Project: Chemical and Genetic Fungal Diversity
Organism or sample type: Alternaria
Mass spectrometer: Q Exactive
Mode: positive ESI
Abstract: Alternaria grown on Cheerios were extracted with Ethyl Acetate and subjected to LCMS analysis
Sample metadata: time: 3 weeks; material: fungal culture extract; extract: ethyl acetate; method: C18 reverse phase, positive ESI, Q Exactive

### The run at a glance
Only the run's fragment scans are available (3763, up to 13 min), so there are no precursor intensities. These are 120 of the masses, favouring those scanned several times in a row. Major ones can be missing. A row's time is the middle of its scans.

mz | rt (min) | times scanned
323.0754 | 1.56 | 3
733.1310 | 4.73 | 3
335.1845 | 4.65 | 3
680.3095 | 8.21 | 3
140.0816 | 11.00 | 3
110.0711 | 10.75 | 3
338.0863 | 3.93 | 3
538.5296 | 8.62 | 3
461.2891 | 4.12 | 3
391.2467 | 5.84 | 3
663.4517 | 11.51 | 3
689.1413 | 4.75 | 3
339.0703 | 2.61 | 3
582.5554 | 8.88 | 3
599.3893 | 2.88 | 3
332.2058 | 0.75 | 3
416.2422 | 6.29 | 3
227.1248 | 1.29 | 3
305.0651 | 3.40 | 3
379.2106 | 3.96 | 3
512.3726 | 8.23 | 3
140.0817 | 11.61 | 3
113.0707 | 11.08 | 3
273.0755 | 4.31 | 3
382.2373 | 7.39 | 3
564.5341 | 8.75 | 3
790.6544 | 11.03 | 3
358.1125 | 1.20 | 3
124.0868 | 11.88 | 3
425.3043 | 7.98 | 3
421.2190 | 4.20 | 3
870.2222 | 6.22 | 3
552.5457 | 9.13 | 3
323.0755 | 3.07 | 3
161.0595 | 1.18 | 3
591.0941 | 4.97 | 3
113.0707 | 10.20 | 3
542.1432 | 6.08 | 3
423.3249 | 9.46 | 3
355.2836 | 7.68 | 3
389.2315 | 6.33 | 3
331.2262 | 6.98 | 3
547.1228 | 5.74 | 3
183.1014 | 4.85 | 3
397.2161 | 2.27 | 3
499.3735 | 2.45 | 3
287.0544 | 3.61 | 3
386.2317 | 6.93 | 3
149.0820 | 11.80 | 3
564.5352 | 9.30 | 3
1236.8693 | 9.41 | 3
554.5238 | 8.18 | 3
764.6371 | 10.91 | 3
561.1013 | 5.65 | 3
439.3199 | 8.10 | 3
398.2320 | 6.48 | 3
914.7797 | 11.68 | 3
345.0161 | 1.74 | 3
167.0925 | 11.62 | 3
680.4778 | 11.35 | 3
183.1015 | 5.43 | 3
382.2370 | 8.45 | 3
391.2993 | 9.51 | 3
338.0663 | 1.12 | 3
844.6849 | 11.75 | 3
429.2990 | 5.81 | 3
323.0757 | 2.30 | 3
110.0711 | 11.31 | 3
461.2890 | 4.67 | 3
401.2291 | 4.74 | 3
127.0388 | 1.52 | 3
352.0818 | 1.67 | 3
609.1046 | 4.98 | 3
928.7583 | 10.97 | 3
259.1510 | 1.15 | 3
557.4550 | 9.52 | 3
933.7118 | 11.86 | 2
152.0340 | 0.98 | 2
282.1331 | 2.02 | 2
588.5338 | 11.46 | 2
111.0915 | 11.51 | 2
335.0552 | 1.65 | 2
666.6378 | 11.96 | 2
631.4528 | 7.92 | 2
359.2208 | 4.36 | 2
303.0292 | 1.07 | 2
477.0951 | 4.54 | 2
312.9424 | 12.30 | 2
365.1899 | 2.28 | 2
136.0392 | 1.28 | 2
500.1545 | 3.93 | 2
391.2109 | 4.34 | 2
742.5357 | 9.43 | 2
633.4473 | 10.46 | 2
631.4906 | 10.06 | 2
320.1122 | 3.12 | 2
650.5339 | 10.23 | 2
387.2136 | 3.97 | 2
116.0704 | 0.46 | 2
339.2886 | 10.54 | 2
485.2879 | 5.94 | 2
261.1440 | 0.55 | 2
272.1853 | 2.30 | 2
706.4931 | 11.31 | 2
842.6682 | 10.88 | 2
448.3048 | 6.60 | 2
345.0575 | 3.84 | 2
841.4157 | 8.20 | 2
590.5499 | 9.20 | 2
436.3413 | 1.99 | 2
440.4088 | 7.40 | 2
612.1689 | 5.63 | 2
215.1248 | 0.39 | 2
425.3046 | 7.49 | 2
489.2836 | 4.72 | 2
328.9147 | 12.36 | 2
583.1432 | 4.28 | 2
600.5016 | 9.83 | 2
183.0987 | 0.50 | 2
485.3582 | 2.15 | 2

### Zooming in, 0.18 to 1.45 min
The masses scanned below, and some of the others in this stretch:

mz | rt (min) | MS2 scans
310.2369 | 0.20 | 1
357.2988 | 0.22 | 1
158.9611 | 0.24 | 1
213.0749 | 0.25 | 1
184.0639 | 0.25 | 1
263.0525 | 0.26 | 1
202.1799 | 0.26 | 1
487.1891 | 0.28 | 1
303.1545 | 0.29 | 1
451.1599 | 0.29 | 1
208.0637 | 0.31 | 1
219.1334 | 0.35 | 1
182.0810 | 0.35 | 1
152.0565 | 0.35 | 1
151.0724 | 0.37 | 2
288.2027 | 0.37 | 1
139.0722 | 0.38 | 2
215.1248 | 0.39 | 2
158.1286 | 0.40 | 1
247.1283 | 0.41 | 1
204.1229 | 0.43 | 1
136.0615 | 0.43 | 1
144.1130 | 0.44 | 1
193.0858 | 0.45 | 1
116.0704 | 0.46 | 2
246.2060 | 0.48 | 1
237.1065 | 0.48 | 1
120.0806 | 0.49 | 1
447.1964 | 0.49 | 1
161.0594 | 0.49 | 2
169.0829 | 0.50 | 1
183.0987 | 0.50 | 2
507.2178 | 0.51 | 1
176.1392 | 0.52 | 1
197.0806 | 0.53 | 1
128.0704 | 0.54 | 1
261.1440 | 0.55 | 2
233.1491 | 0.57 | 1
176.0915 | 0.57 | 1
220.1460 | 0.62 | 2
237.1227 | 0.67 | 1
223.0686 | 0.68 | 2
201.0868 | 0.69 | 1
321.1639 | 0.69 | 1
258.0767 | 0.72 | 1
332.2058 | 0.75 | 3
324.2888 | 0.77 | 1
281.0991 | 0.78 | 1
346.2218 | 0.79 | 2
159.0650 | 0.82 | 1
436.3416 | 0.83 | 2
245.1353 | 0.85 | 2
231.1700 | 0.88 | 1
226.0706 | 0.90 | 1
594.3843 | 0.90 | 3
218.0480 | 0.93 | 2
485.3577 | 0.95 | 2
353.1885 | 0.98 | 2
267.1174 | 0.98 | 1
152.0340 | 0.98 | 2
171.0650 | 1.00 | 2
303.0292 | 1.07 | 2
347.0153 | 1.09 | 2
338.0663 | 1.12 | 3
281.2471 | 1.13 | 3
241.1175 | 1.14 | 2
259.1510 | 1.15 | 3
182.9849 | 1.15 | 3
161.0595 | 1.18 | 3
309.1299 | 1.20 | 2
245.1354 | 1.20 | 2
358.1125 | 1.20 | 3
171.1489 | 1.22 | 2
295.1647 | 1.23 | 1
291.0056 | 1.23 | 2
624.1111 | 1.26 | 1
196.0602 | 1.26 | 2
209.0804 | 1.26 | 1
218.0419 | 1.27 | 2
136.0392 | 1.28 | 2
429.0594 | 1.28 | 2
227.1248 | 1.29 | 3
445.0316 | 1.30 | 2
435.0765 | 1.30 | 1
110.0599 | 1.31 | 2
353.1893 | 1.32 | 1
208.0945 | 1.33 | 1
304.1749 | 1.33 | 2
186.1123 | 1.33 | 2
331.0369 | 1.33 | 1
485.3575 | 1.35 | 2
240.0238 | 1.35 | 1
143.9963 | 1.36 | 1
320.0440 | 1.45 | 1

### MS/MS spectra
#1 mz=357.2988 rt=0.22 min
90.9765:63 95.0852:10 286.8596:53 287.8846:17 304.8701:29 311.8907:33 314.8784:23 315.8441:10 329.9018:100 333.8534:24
Tentative composition C21H41O4+. A better scan would help confirm this. Much of the strong signal is not assigned to this ion.

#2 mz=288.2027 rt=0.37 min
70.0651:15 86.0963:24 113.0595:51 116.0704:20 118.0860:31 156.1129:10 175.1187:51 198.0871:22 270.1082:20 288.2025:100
Ion C12H26N5O3+, likely [M+H]+ of C12H25N5O3; structure open. Class: Carboxylic acids and derivatives.
Chance of each structure for C12H25N5O3 [M+H]+:
- isoleucylarginine, CCC(C)C(N)C(=O)NC(CCCN=C(N)N)C(=O)O: 0.23
- LR dipeptide, CC(C)CC(N)C(=O)NC(CCCN=C(N)N)C(=O)O: 0.09
- something else: 0.68
Peak formulas, by exact mass:
- 288.2025: precursor
- 175.1187: C6H15N4O2+
- 156.1129: C7H14N3O+
- 118.0860: C5H12NO2+
- 116.0704: C5H10NO2+
- 113.0595: C6H9O2+
- 86.0963: C5H12N+
- 70.0651: C4H8N+

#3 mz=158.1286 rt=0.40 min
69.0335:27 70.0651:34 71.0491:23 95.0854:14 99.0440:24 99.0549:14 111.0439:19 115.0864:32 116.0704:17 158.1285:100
Tentative composition C7H16N3O+. This spectrum alone may not be enough to confirm it.
Peak formulas, by exact mass:
- 158.1285: precursor
- 115.0864: C5H11N2O+
- 99.0549: C4H7N2O+
- 71.0491: C4H7O+
- 70.0651: C4H8N+
- 69.0335: C4H5O+

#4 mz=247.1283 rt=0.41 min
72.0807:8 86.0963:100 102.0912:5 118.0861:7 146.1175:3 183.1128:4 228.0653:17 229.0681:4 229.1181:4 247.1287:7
Ion C10H19N2O5+, likely [M+H]+ of C10H18N2O5; structure open. Class: Carboxylic acids and derivatives.
Chance of each structure for C10H18N2O5 [M+H]+:
- Ile-Asp, CCC(C)C(N)C(=O)NC(CC(=O)O)C(=O)O: 0.14
- Leu-Asp, CC(C)CC(N)C(=O)NC(CC(=O)O)C(=O)O: 0.12
- Asp-Ile, CCC(C)C(NC(=O)C(N)CC(=O)O)C(=O)O: 0.03
- something else: 0.71
Peak formulas, by exact mass:
- 247.1287: precursor
- 183.1128: C9H15N2O2+
- 118.0861: C5H12NO2+
- 102.0912: C5H12NO+
- 86.0963: C5H12N+
- 72.0807: C4H10N+

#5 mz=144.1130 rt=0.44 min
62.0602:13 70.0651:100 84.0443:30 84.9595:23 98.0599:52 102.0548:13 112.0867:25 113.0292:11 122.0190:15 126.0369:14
The ion is C6H14N3O+.
Peak formulas, by exact mass:
- 112.0867: C5H10N3+
- 98.0599: C5H8NO+
- 84.0443: C4H6NO+
- 70.0651: C4H8N+
- 62.0602: C2H8NO+

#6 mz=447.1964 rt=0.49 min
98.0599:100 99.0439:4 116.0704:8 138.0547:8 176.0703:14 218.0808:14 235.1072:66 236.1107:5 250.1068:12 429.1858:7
Ion C19H31N2O10+, likely [M+H]+ of C19H30N2O10; structure open.
Peak formulas, by exact mass:
- 429.1858: C19H29N2O9+
- 250.1068: C13H16NO4+
- 235.1072: C12H15N2O3+
- 218.0808: C12H12NO3+
- 176.0703: C10H10NO2+
- 138.0547: C7H8NO2+
- 116.0704: C5H10NO2+
- 98.0599: C5H8NO+

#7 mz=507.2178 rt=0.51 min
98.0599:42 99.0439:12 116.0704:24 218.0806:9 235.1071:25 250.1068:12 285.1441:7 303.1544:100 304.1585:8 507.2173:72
Ion C21H35N2O12+, likely [M+H]+ of C21H34N2O12; structure open.
Chance of each structure for C21H34N2O12 [M+H]+:
- COC1=C(NC(CCC(N)=O)COC2OC(COC(C)=O)C(O)C(O)C2O)CC(O)(CO)CC1=O (in silico): 0.13
- something else: 0.87
Peak formulas, by exact mass:
- 507.2173: precursor
- 303.1544: C13H23N2O6+
- 285.1441: C13H21N2O5+
- 250.1068: C13H16NO4+
- 235.1071: C12H15N2O3+
- 218.0806: C12H12NO3+
- 116.0704: C5H10NO2+
- 99.0439: C5H7O2+
- 98.0599: C5H8NO+

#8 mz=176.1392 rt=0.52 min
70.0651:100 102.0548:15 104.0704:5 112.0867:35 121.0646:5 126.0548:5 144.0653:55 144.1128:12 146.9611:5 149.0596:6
Tentative composition C7H18N3O2+.
Peak formulas, by exact mass:
- 144.1128: C6H14N3O+
- 112.0867: C5H10N3+
- 104.0704: C4H10NO2+
- 102.0548: C4H8NO2+
- 70.0651: C4H8N+

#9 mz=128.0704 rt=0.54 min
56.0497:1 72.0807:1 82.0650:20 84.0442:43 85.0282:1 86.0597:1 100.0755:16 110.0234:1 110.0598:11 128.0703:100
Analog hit: 5-aminopentanoate | NCCCCC(=O)O | [M+H-H2O]+ | delta +27.9949 | +CO. Ion formula C6H10NO2+. The scaffold is a hypothesis.
Peak formulas, by exact mass:
- 128.0703: precursor
- 110.0598: C6H8NO+
- 100.0755: C5H10NO+
- 86.0597: C4H8NO+
- 85.0282: C4H5O2+
- 84.0442: C4H6NO+
- 82.0650: C5H8N+
- 72.0807: C4H10N+
- 56.0497: C3H6N+

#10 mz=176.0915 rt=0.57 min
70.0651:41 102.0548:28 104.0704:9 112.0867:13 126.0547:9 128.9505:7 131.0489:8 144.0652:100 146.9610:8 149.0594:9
Ion C7H14NO4+, likely [M+H]+ of C7H13NO4; structure open.
Peak formulas, by exact mass:
- 144.0652: C6H10NO3+
- 126.0547: C6H8NO2+
- 104.0704: C4H10NO2+
- 102.0548: C4H8NO2+
- 70.0651: C4H8N+

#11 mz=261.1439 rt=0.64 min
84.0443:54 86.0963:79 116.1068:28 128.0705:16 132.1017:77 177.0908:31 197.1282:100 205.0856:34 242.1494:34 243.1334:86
Ion C11H21N2O5+, likely [M+H]+ of C11H20N2O5; structure open. Class: Carboxylic acids and derivatives.
Chance of each structure for C11H20N2O5 [M+H]+:
- Glu-Leu, CC(C)CC(NC(=O)C(N)CCC(=O)O)C(=O)O: 0.17
- glutamylisoleucine, CCC(C)C(NC(=O)C(N)CCC(=O)O)C(=O)O: 0.14
- gamma-Glutamylleucine, CC(C)CC(NC(=O)CCC(N)C(=O)O)C(=O)O: 0.05
- something else: 0.64
Peak formulas, by exact mass:
- 243.1334: C11H19N2O4+
- 197.1282: C10H17N2O2+
- 132.1017: C6H14NO2+
- 128.0705: C6H10NO2+
- 116.1068: C6H14NO+
- 86.0963: C5H12N+
- 84.0443: C4H6NO+

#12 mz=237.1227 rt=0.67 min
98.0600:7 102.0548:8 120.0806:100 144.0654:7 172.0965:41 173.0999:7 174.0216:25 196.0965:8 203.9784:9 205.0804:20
Ion C12H17N2O3+, likely [M+H]+ of C12H16N2O3; structure open. Class: Carboxylic acids and derivatives.
Peak formulas, by exact mass:
- 196.0965: C10H14NO3+
- 172.0965: C8H14NO3+
- 144.0654: C6H10NO3+
- 120.0806: C8H10N+
- 102.0548: C4H8NO2+
- 98.0600: C5H8NO+

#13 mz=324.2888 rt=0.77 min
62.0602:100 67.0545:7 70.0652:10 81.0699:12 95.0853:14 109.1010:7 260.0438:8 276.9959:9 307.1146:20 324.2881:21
NAE 18:2, C20H37NO2, [M+H]+; N-acylethanolamine by its class-specific fragments.
Peak formulas, by exact mass:
- 324.2881: precursor
- 109.1010: C8H13+
- 95.0853: C7H11+
- 81.0699: C6H9+
- 70.0652: C4H8N+
- 67.0545: C5H7+
- 62.0602: C2H8NO+

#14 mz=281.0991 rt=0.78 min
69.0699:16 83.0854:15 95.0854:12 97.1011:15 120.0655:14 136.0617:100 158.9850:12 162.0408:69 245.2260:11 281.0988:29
Ion C10H13N6O4+, likely [M+H]+ of C10H12N6O4; structure open.
Chance of each structure for C10H12N6O4 [M+H]+:
- 3-hydroxy-2-(7H-purin-6-ylcarbamoylamino)butanoic acid, CC(O)C(NC(=O)Nc1ncnc2nc[nH]c12)C(=O)O: 0.37
- 3-hydroxy-2-(7H-purin-2-ylcarbamoylamino)butanoic acid, CC(O)C(NC(=O)Nc1ncc2[nH]cnc2n1)C(=O)O: 0.06
- CC(O)C(NC(=O)Nc1ncnc2[nH]ncc12)C(=O)O: 0.04
- something else: 0.53
Peak formulas, by exact mass:
- 281.0988: precursor
- 162.0408: C6H4N5O+
- 136.0617: C5H6N5+
- 120.0655: C4H10NO3+
- 83.0854: C6H11+
- 69.0699: C5H9+

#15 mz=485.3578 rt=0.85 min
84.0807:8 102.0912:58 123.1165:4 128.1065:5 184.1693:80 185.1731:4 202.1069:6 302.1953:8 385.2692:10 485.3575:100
Ion C26H49N2O6+, likely [M+H]+ of C26H48N2O6; structure open. Class: Piperidines.
Chance of each structure for C26H48N2O6 [M+H]+:
- CC1(C)CC(OC(=O)CCC(=O)OC2CC(C)(C)N(CCO)C(C)(C)C2)CC(C)(C)N1CCO: 0.49
- CCON1C(C)(C)CC(OC(=O)CCC(=O)OC2CC(C)(C)N(OCC)C(C)(C)C2)CC1(C)C: 0.05
- something else: 0.46
Peak formulas, by exact mass:
- 485.3575: precursor
- 385.2692: C20H37N2O5+
- 302.1953: C15H28NO5+
- 202.1069: C9H16NO4+
- 184.1693: C11H22NO+
- 128.1065: C7H14NO+
- 123.1165: C9H15+
- 102.0912: C5H12NO+
- 84.0807: C5H10N+

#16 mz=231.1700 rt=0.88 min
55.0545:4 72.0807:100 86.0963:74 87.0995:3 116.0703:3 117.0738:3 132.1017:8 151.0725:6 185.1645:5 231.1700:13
Putatively ValylIsoleucine (C11H22N2O3, [M+H]+): CCC(C)C(NC(=O)C(N)C(C)C)C(=O)O A positional isomer or stereoisomer could give the same spectrum.
Peak formulas, by exact mass:
- 231.1700: precursor
- 185.1645: C10H21N2O+
- 132.1017: C6H14NO2+
- 116.0703: C5H10NO2+
- 86.0963: C5H12N+
- 72.0807: C4H10N+
- 55.0545: C4H7+

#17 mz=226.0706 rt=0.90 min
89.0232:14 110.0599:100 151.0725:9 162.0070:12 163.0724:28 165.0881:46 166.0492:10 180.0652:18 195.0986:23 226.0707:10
Ion C10H12NO5+, likely [M+H]+ of C10H11NO5; structure open.
Peak formulas, by exact mass:
- 226.0707: precursor
- 180.0652: C9H10NO3+
- 166.0492: C8H8NO3+
- 110.0599: C6H8NO+
- 89.0232: C3H5O3+

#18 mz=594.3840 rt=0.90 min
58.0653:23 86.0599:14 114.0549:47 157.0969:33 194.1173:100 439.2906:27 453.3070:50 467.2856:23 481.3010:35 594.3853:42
Ion C30H52N5O7+, likely [M+H]+ of C30H51N5O7; structure open.
Chance of each structure for C30H51N5O7 [M+H]+:
- Destruxin B, CCC(C)C1N=C(O)C2CCCN2C(=O)C(CC(C)C)OC(=O)CCN=C(O)C(C)N(C)C(=O)C(C(C)C)N(C)C1=O: 0.10
- Bursaphelocide-B, CCC(C)C1N=C(O)C2CCCN2C(=O)C(C(C)CC)OC(=O)CCN=C(O)C(C)N(C)C(=O)C(C(C)C)N(C)C1=O: 0.05
- something else: 0.85
Peak formulas, by exact mass:
- 594.3853: precursor
- 481.3010: C24H41N4O6+
- 467.2856: C23H39N4O6+
- 453.3070: C23H41N4O5+
- 439.2906: C22H39N4O5+
- 194.1173: C11H16NO2+
- 157.0969: C7H13N2O2+
- 114.0549: C5H8NO2+
- 86.0599: C4H8NO+
- 58.0653: C3H8N+

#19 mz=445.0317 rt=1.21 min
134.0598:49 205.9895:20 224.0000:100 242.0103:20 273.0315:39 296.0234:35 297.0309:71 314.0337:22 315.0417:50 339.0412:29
Unknown.

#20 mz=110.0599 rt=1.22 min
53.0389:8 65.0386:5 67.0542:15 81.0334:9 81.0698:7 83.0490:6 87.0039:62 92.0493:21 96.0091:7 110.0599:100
Ion C6H8NO+, likely [M+H]+ of C6H7NO; structure open.

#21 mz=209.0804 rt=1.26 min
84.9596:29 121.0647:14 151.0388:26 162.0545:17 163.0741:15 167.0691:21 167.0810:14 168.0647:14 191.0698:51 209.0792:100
Precursor loses H2O to 191.0698, C2H2O to 167.0691, CH2O2 to 163.0741. Low-mass fragments fit 167.0810 C8H11N2O2+, 121.0647 C8H9O+.

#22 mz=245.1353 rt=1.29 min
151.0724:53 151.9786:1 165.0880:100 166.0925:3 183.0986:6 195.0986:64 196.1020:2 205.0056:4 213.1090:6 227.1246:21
Ion C8H17N6O3+, likely [M+H]+ of C8H16N6O3; structure open.
Peak formulas, by exact mass:
- 227.1246: C8H15N6O2+
- 213.1090: C7H13N6O2+
- 195.0986: C7H11N6O+
- 183.0986: C6H11N6O+
- 165.0880: C6H9N6+

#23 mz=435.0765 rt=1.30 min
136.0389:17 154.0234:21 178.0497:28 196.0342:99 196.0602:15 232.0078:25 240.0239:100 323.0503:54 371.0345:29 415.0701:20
Precursor loses HF to 415.0701.

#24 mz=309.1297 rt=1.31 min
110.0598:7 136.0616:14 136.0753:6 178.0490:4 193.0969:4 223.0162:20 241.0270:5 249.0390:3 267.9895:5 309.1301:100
Tentative composition C14H22NaO6+. A better scan would help confirm this.

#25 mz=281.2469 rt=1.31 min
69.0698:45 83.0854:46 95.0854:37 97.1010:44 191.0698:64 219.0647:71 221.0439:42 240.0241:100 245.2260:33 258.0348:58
The ion is C18H33O2+.
Peak formulas, by exact mass:
- 245.2260: C18H29+
- 97.1010: C7H13+
- 95.0854: C7H11+
- 83.0854: C6H11+
- 69.0698: C5H9+

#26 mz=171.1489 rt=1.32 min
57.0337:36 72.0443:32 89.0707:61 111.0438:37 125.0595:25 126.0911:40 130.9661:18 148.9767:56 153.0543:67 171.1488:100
The ion is C9H19N2O+. A better scan would help confirm this.

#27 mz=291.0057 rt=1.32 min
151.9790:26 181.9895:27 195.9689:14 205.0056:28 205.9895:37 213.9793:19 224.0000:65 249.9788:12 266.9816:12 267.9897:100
Probably not a sample metabolite as such: iron adduct ion, FeC11H11N2O4+.

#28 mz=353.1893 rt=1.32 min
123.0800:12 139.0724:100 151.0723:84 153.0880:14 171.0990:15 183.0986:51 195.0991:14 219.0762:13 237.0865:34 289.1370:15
Low-mass fragments fit 123.0800 C8H11O+.

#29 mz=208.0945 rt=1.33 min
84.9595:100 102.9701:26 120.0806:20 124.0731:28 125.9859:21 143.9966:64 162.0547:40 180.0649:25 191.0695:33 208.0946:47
Tentative composition C9H15NNaO3+. This ion alone may not settle the call. Much of the strong signal is not assigned to this ion.

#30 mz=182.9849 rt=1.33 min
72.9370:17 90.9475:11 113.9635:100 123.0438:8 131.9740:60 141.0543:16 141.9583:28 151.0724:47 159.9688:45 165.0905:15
Probably not a sample metabolite as such: iron adduct ion, FeC5H7N2O2+. A better scan would help confirm this.

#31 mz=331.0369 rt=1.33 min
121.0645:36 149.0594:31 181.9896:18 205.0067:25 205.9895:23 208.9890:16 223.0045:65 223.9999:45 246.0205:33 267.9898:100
Low-mass fragments fit 121.0645 C8H9O+.

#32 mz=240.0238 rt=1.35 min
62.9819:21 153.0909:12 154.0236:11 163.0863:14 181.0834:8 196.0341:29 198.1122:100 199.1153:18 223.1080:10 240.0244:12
Precursor loses CO2 to 196.0341, C3H2O3 to 154.0236.

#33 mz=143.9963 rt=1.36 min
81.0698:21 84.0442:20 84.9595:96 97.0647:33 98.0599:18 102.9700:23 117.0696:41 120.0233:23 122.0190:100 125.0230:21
No annotation.

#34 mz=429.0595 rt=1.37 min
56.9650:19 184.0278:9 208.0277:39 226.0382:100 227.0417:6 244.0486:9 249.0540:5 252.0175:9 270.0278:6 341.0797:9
Tentative formulas, best first: C16H17N2O10S+ 0.13.

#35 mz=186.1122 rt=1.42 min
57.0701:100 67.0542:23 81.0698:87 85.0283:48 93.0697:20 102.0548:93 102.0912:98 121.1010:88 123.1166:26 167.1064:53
Ion C9H16NO3+, likely [M+H]+ of C9H15NO3; structure open.
Chance of each structure for C9H15NO3 [M+H]+:
- CC(=O)CC(=O)NC(=O)CC(C)C (in silico): 0.07
- 2-methyl-N-(3-oxobutanoyl)butanamide, CCC(C)C(=O)NC(=O)CC(C)=O: 0.06
- N-(3-oxobutanoyl)pentanamide, CCCCC(=O)NC(=O)CC(C)=O: 0.04
- something else: 0.83
Peak formulas, by exact mass:
- 102.0912: C5H12NO+
- 102.0548: C4H8NO2+
- 93.0697: C7H9+
- 85.0283: C4H5O2+
- 81.0698: C6H9+
- 67.0542: C5H7+
- 57.0701: C4H9+

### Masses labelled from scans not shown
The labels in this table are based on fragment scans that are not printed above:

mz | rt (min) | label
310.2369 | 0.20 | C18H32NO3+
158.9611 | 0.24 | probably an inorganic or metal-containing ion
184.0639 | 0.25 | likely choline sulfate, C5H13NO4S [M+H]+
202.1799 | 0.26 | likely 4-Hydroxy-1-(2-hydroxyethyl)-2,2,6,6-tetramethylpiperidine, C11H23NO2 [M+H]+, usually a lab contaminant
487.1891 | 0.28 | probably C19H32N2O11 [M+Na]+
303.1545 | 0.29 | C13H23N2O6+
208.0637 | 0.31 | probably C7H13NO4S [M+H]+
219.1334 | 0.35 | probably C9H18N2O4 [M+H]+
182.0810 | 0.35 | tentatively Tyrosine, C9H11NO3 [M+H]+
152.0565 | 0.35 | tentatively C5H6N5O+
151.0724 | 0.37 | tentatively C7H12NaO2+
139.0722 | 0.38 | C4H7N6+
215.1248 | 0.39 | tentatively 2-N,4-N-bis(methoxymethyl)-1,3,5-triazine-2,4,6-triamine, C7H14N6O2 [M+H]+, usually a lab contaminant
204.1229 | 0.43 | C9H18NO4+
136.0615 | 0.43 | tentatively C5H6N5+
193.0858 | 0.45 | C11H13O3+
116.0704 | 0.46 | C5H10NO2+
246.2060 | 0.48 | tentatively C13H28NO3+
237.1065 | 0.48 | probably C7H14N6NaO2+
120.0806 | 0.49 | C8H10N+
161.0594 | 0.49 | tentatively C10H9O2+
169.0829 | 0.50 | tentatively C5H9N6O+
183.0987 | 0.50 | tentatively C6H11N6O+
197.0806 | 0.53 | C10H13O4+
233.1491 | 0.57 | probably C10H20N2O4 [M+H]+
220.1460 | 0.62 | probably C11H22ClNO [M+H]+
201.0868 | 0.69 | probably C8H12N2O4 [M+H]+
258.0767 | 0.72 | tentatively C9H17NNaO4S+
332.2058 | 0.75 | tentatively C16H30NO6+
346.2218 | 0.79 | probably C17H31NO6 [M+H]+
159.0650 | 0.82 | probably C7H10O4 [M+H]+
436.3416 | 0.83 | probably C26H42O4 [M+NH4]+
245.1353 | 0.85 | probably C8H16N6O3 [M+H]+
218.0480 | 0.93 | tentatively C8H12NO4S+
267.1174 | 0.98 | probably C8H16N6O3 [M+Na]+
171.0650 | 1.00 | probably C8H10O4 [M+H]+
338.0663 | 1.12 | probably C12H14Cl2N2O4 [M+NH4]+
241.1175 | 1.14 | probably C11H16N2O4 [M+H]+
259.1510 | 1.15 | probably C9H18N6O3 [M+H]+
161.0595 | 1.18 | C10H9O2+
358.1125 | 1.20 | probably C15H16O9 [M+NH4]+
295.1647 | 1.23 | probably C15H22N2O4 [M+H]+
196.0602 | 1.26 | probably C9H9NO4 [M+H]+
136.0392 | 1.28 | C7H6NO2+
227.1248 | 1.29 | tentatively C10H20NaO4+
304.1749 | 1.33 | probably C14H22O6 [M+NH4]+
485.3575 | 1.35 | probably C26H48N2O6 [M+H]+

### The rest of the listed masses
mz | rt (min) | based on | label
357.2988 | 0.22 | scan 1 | tentatively C21H41O4+ (the spectrum may be mixed)
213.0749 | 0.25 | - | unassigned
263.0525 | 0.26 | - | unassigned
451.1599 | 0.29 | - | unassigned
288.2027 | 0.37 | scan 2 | probably C12H25N5O3 [M+H]+
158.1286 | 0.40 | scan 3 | tentatively C7H16N3O+
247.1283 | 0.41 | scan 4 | probably C10H18N2O5 [M+H]+
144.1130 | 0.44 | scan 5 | C6H14N3O+
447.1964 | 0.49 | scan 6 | probably C19H30N2O10 [M+H]+
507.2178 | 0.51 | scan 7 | probably C21H34N2O12 [M+H]+
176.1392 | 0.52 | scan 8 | tentatively C7H18N3O2+
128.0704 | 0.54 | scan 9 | C6H10NO2+
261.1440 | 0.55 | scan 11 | probably C11H20N2O5 [M+H]+
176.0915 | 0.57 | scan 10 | probably C7H13NO4 [M+H]+
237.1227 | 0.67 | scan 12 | probably C12H16N2O3 [M+H]+
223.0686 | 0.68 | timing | probably [M+Na]+ of the molecule that gives 201.0868 (C8H12N2O4)
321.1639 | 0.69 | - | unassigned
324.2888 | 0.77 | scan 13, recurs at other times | NAE 18:2, C20H37NO2 [M+H]+ (perhaps background, or a peak's tail)
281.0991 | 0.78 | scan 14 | probably C10H12N6O4 [M+H]+
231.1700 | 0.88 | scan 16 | putatively ValylIsoleucine or an isomer, C11H22N2O3 [M+H]+
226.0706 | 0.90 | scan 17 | probably C10H11NO5 [M+H]+
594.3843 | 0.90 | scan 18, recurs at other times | probably C30H51N5O7 [M+H]+ (perhaps background, or a peak's tail)
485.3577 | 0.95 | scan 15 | probably C26H48N2O6 [M+H]+
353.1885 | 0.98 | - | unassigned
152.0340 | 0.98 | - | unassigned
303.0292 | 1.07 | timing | probably [M+H-H2O]+ of the molecule that gives 338.0663 (C12H14Cl2N2O4)
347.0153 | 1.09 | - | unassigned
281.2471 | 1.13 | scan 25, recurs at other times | C18H33O2+ (perhaps background, or a peak's tail)
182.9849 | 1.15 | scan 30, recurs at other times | probably an iron adduct ion (perhaps background, or a peak's tail)
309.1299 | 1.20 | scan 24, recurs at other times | tentatively C14H22NaO6+ (perhaps background, or a peak's tail)
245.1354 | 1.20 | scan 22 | probably C8H16N6O3 [M+H]+
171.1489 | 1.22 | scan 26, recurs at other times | probably C9H19N2O+ (perhaps background, or a peak's tail)
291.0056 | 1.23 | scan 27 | probably an iron adduct ion
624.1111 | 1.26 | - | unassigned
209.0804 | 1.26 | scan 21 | unassigned
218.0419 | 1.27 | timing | probably [M+Na]+ of the molecule that gives 196.0602 (C9H9NO4)
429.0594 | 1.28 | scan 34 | unassigned
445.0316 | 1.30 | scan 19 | unassigned
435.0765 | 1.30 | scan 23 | unassigned
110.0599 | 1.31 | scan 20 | probably C6H7NO [M+H]+
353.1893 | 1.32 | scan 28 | unassigned
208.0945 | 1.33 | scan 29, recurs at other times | tentatively C9H15NNaO3+ (the spectrum may be mixed) (perhaps background, or a peak's tail)
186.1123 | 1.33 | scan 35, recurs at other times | probably C9H15NO3 [M+H]+ (perhaps background, or a peak's tail)
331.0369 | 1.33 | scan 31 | unassigned
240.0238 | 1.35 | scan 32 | unassigned
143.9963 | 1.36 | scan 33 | unassigned
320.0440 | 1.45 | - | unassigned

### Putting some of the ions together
- At 0.69 min, 2 masses probably come from one molecule, C8H12N2O4: 201.0868 [M+H]+ and 223.0686 [M+Na]+.
- At 1.12 min, 2 masses probably come from one molecule, C12H14Cl2N2O4: 338.0663 [M+NH4]+ and 303.0292 [M+H-H2O]+.
- At 1.26 min, 2 masses probably come from one molecule, C9H9NO4: 196.0602 [M+H]+ and 218.0419 [M+Na]+.